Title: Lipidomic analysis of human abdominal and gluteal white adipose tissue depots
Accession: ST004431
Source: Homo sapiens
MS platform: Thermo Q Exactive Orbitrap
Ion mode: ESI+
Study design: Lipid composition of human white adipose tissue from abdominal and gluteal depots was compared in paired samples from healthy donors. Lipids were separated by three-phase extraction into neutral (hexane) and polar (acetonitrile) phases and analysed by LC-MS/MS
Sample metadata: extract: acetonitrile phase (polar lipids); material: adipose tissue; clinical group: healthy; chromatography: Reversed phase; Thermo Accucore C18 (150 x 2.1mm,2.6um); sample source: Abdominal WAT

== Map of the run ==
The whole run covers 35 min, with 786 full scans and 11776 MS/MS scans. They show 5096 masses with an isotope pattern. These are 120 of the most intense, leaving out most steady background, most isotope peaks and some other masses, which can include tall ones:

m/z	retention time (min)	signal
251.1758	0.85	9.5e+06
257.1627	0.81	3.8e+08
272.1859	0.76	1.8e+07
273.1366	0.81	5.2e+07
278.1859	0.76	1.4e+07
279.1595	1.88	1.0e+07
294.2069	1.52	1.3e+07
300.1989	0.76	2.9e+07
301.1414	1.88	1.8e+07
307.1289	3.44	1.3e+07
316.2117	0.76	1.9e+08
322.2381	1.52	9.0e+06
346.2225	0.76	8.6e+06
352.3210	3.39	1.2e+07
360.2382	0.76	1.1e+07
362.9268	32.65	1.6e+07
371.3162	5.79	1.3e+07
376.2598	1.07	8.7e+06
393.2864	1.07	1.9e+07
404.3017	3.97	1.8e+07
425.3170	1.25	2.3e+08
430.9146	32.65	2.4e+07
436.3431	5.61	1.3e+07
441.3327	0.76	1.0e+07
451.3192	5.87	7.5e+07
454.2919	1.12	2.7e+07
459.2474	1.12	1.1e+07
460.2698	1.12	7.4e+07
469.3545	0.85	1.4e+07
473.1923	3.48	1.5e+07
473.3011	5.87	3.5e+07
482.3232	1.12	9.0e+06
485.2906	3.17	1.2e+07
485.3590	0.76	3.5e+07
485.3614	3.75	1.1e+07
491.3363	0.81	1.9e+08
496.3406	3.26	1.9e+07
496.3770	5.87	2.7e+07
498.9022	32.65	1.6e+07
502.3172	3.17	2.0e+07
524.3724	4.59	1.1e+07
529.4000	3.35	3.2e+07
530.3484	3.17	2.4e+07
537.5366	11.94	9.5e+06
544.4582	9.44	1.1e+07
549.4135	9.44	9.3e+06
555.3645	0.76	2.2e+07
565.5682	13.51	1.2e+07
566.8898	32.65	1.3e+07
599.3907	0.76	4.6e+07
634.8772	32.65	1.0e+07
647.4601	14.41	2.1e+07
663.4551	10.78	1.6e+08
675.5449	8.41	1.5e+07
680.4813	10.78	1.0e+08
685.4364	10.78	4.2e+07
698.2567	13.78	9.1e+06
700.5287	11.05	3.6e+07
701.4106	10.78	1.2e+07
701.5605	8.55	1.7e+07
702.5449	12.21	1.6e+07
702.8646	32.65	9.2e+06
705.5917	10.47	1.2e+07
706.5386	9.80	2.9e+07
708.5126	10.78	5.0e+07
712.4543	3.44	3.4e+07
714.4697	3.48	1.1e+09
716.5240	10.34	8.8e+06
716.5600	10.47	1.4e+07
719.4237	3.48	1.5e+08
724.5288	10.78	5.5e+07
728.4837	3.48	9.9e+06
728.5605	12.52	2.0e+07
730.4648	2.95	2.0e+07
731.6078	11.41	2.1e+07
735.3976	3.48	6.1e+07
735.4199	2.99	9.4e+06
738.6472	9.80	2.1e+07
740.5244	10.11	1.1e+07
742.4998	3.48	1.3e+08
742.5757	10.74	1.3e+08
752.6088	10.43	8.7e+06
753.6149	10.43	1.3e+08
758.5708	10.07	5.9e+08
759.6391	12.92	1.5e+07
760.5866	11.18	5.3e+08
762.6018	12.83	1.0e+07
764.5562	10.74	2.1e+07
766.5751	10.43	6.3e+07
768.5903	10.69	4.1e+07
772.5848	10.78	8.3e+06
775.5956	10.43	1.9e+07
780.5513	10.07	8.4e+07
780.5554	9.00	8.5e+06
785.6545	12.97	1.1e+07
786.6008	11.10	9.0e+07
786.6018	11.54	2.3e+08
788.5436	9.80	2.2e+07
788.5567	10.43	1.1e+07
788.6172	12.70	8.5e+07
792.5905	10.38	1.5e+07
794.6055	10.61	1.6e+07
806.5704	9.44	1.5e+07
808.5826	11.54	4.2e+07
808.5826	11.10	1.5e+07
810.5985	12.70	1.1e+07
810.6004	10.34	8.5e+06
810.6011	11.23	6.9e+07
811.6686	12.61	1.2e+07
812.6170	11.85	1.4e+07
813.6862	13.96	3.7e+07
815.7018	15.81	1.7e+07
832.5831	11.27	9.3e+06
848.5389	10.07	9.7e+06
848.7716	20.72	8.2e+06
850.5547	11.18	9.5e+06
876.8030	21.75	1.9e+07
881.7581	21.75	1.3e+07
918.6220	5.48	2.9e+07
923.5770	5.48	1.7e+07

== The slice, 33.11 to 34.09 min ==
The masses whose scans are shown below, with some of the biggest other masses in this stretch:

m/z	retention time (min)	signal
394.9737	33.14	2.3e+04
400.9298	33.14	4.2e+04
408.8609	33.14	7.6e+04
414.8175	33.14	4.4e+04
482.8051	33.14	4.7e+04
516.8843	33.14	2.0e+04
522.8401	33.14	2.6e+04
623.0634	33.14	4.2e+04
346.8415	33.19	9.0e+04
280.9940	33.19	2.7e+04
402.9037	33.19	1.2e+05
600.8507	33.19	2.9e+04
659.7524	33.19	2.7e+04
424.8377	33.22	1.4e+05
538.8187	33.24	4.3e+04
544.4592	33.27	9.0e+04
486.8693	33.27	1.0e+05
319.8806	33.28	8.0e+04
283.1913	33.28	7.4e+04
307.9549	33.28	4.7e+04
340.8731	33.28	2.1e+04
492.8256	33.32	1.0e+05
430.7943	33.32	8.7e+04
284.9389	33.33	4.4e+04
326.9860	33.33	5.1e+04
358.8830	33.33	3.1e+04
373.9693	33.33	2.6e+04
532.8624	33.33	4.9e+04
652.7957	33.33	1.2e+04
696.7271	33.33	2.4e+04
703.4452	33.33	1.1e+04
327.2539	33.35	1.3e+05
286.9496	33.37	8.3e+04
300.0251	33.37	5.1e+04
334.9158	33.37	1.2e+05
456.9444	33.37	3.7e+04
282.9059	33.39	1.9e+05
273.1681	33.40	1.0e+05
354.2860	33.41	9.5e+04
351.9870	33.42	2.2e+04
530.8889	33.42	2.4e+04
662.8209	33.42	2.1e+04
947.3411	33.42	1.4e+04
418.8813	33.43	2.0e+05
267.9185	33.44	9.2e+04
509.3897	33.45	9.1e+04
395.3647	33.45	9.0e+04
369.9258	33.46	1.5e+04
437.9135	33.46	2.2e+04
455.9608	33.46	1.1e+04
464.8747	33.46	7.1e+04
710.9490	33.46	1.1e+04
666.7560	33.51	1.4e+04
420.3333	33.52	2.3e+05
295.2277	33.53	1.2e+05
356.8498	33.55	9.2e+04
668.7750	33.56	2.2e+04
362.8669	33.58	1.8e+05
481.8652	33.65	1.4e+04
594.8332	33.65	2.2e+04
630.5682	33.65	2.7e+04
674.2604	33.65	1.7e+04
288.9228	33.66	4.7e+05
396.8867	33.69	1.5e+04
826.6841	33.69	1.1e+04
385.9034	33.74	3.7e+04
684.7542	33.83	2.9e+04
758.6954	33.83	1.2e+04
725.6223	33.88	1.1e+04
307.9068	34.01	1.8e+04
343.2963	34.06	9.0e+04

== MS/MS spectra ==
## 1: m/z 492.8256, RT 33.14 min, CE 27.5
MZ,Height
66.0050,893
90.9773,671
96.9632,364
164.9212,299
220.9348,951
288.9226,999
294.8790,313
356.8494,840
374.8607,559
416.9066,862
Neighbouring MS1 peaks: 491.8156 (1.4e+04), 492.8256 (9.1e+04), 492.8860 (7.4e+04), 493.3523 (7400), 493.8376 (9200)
Likely inorganic or metal-containing ion. Confidence 0.80.

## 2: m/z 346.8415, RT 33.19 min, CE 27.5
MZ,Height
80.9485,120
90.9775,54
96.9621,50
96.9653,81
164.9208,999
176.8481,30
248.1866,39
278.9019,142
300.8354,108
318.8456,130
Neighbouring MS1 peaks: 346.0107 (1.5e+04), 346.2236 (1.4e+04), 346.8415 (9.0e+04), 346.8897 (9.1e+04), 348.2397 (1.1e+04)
Likely inorganic or metal-containing ion. Confidence 0.80. The spectrum may be mixed.

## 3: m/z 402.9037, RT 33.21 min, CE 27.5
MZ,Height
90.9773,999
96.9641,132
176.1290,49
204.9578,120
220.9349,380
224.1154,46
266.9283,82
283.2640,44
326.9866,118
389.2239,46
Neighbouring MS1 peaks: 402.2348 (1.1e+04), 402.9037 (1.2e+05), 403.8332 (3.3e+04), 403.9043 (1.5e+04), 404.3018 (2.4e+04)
Likely inorganic or metal-containing ion. Confidence 0.80.

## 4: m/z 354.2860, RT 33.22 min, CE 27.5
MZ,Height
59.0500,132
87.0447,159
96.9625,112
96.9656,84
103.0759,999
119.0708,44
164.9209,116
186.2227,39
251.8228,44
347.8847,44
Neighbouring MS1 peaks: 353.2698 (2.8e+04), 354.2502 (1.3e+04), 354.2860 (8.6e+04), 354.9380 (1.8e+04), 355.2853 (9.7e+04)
Likely formula C17H36O6 ([M+NH4]+, ion C17H40NO6+). Confidence 0.88. Class: Organooxygen compounds. A better scan would help confirm this.
Structure candidates for C17H36O6 [M+NH4]+, most likely first:
- CCCCOCCOCCOCOCCOCCOCCCC, p=0.38
- something else, p=0.62
Peaks:
- 59.0500 = C3H7O+
- 87.0447 = C4H7O2+
- 103.0759 = C5H11O2+
- 119.0708 = C5H11O3+

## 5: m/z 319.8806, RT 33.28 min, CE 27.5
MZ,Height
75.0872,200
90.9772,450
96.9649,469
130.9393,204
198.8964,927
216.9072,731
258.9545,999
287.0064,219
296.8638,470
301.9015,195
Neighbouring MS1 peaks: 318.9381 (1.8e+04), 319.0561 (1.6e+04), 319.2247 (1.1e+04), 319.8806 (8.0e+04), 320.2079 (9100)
Likely inorganic or metal-containing ion. Confidence 0.80.

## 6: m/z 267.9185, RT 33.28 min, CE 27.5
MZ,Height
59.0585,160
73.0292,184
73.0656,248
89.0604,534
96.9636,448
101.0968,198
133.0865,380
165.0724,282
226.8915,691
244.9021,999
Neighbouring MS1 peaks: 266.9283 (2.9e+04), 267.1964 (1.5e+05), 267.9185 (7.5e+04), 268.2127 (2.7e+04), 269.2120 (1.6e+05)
No formula scored well. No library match. The spectrum may be mixed.

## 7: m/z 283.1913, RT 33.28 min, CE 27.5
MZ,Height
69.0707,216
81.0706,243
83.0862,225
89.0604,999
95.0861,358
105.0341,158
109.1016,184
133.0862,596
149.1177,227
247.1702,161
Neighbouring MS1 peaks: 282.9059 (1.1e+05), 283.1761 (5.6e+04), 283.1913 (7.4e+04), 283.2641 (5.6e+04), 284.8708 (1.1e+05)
Ion formula probably C16H27O4+. Confidence 0.70. The spectrum may be mixed.
Peaks:
- 69.0707 = C5H9+
- 81.0706 = C6H9+
- 83.0862 = C6H11+
- 95.0861 = C7H11+
- 105.0341 = C7H5O+
- 109.1016 = C8H13+
- 149.1177 = C7H17O3+
- 247.1702 = C16H23O2+

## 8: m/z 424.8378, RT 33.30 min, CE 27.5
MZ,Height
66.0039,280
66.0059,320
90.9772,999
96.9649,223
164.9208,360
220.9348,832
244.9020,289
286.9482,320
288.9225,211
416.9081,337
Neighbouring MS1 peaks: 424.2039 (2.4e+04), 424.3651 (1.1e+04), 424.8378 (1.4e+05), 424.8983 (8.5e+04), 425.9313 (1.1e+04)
Likely inorganic or metal-containing ion. Confidence 0.80.

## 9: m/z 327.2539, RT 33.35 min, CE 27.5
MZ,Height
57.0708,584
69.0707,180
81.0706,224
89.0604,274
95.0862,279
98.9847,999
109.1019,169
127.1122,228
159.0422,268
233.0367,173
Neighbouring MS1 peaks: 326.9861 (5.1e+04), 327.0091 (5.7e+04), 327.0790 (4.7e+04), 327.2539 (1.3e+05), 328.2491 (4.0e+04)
Ion formula probably C19H35O4+. Possibly formed in the source. Confidence 0.76. The spectrum may be mixed.
Peaks:
- 57.0708 = C4H9+
- 69.0707 = C5H9+
- 81.0706 = C6H9+
- 95.0862 = C7H11+
- 109.1019 = C8H13+
- 127.1122 = C8H15O+

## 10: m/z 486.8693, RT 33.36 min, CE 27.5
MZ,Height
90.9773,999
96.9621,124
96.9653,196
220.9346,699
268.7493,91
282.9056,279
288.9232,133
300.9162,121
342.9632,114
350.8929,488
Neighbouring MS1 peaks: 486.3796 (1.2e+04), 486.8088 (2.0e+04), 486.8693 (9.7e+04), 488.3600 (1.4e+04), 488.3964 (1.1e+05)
Likely inorganic or metal-containing ion. Confidence 0.80.

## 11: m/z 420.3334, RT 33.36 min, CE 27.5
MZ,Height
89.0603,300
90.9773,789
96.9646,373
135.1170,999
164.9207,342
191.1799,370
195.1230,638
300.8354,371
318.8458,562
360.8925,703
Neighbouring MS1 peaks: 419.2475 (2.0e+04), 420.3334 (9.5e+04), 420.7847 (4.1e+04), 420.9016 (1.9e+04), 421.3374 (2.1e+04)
Ion formula probably C22H46NO6+. The call may need more than this one scan. Much of the strong signal is not assigned to this ion.

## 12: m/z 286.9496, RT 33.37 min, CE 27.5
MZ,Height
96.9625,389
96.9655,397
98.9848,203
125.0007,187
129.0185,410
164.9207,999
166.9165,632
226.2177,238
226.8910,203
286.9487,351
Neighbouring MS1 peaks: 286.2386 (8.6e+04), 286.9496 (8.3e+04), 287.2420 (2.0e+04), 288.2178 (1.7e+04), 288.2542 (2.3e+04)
Likely inorganic or metal-containing ion. Confidence 0.80. The spectrum may be mixed.

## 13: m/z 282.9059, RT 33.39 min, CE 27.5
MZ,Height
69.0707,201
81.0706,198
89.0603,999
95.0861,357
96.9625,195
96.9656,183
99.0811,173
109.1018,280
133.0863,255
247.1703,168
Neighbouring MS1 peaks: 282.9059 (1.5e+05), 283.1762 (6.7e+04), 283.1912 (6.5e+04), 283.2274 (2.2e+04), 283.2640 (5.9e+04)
By mass alone: 81.0706 C6H9+. No formula scored well. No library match. The spectrum may be mixed.

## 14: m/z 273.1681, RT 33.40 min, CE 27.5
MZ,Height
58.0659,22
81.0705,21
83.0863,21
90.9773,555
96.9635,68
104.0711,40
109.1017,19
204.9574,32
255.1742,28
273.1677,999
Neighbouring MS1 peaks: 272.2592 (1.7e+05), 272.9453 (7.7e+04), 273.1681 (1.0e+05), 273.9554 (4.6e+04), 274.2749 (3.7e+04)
Ion formula C12H26NaO5+; adduct and structure open. Another ion of the same compound would help confirm this. The spectrum may be mixed.

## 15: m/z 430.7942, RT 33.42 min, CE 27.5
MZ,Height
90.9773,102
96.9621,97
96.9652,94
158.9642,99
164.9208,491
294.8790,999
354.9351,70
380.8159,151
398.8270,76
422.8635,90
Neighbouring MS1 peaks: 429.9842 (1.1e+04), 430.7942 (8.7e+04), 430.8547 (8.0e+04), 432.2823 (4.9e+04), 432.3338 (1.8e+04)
Likely inorganic or metal-containing ion. Confidence 0.80. The spectrum may be mixed.

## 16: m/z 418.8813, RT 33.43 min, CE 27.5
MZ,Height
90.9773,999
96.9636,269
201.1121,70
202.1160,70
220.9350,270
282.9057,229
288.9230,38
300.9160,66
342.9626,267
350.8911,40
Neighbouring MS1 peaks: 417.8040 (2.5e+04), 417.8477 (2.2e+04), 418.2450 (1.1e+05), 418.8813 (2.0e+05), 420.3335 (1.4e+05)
Likely inorganic or metal-containing ion. Confidence 0.80.

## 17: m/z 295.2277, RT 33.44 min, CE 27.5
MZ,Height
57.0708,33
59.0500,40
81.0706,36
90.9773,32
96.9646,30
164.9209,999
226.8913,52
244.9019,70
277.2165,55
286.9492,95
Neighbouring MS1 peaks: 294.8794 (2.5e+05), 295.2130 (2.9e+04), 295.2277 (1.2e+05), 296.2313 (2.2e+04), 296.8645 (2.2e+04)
Likely formula C18H30O3 ([M+H]+, ion C18H31O3+). Much of the strong signal is not assigned to this ion. The spectrum may be mixed.

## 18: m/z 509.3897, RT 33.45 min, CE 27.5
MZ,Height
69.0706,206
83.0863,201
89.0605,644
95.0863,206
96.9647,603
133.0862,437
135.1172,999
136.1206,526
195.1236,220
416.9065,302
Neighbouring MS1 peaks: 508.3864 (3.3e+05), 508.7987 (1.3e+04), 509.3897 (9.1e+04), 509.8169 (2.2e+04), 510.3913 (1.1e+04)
Ion formula probably C26H54NO8+. What was isolated is the M+1 isotope of that ion.

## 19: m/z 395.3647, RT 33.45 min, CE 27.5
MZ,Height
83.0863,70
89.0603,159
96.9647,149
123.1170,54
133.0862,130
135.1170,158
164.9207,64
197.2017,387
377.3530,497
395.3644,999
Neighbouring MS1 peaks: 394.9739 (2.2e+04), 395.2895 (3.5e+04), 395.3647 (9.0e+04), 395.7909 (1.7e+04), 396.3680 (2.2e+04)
Ion formula probably C24H47N2O2+. Confidence 0.72. The spectrum may be mixed.
Peaks:
- 83.0863 = C6H11+
- 123.1170 = C9H15+
- 135.1170 = C10H15+
- 197.2017 = C12H25N2+
- 377.3530 = C24H45N2O+
- 395.3644 = C24H47N2O2+ (precursor)

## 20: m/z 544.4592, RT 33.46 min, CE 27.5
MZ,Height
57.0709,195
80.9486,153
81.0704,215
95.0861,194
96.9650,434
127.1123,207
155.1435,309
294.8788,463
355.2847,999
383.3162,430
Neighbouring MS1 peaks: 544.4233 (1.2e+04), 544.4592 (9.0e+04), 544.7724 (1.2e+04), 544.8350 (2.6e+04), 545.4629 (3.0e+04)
Likely formula C31H58O6 ([M+NH4]+, ion C31H62NO6+). Confidence 0.93. Class: Glycerolipids. A better scan would help confirm this.
Peaks:
- 57.0709 = C4H9+
- 81.0704 = C6H9+
- 95.0861 = C7H11+
- 127.1123 = C8H15O+
- 155.1435 = C10H19O+
- 355.2847 = C21H39O4+
- 383.3162 = C23H43O4+

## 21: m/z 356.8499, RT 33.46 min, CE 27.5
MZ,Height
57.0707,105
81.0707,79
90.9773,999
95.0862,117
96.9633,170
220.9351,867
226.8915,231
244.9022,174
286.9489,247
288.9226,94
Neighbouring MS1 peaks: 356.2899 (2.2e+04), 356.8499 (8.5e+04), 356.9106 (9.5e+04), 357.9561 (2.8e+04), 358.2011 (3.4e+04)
Likely inorganic or metal-containing ion. Confidence 0.80. The spectrum may be mixed.

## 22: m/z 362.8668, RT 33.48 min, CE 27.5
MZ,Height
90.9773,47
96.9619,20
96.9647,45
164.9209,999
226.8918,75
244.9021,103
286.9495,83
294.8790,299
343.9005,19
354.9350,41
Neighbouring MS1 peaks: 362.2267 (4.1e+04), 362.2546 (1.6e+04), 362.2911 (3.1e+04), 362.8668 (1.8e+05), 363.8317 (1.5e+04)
Likely inorganic or metal-containing ion. Confidence 0.80.

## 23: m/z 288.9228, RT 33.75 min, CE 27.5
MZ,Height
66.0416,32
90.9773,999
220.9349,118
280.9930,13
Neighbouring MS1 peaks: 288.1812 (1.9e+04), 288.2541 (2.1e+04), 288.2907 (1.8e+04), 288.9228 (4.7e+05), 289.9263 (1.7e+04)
Likely inorganic or metal-containing ion. Confidence 0.65.

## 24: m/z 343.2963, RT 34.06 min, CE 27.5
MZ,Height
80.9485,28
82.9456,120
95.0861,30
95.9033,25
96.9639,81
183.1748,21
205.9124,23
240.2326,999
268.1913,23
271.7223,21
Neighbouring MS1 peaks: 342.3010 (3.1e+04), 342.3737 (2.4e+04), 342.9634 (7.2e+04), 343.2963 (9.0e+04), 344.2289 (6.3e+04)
Ion formula C19H39N2O3+; adduct and structure open. Confidence 0.95. Class: Carboxylic acids and derivatives. A better scan would help confirm this. The spectrum may be mixed.
Peaks:
- 240.2326 = C15H30NO+

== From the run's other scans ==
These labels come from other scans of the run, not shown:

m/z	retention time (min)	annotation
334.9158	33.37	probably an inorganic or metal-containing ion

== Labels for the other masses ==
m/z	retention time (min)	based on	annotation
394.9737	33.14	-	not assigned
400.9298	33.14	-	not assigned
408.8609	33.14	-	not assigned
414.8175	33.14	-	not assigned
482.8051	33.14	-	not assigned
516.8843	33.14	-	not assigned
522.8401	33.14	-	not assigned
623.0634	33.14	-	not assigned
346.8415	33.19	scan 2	probably an inorganic or metal-containing ion
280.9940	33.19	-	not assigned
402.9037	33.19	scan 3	probably an inorganic or metal-containing ion
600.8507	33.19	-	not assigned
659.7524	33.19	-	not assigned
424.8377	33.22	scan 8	probably an inorganic or metal-containing ion
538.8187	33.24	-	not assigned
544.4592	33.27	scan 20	probably C31H58O6 [M+NH4]+
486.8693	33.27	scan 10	probably an inorganic or metal-containing ion
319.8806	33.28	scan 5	probably an inorganic or metal-containing ion
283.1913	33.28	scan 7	tentatively C16H27O4+ (the spectrum may be mixed)
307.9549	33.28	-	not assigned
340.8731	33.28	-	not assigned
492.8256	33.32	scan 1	probably an inorganic or metal-containing ion
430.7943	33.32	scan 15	probably an inorganic or metal-containing ion
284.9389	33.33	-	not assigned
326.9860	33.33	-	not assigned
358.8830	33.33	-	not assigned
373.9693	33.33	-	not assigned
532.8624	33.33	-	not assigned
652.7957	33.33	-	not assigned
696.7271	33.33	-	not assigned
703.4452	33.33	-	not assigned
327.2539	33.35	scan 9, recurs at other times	tentatively C19H35O4+ (the spectrum may be mixed) (perhaps background, or a peak's tail)
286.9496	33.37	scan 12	probably an inorganic or metal-containing ion
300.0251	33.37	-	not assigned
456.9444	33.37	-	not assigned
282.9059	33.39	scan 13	not assigned
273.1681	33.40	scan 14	probably C12H26NaO5+ (the spectrum may be mixed)
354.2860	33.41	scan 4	probably C17H36O6 [M+NH4]+
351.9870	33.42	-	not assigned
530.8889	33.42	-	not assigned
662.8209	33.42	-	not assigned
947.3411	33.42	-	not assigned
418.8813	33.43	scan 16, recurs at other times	probably an inorganic or metal-containing ion (perhaps background, or a peak's tail)
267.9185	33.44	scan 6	not assigned
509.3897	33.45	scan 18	perhaps an isotope peak of C26H54NO8+
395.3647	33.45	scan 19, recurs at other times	tentatively C24H47N2O2+ (the spectrum may be mixed) (perhaps background, or a peak's tail)
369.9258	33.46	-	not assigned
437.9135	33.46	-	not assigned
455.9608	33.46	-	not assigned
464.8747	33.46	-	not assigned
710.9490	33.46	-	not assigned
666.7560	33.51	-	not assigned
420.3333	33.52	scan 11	tentatively C22H46NO6+ (the spectrum may be mixed)
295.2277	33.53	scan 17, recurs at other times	probably C18H30O3 [M+H]+ (the spectrum may be mixed) (perhaps background, or a peak's tail)
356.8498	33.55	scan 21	probably an inorganic or metal-containing ion
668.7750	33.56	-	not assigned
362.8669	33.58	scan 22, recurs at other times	probably an inorganic or metal-containing ion (perhaps background, or a peak's tail)
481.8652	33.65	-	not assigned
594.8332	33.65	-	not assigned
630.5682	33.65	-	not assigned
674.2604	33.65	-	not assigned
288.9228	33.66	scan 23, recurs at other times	probably an inorganic or metal-containing ion (perhaps background, or a peak's tail)
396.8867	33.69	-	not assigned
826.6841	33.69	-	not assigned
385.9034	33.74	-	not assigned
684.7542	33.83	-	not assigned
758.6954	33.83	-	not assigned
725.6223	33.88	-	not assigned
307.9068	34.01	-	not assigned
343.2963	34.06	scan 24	probably C19H39N2O3+ (the spectrum may be mixed)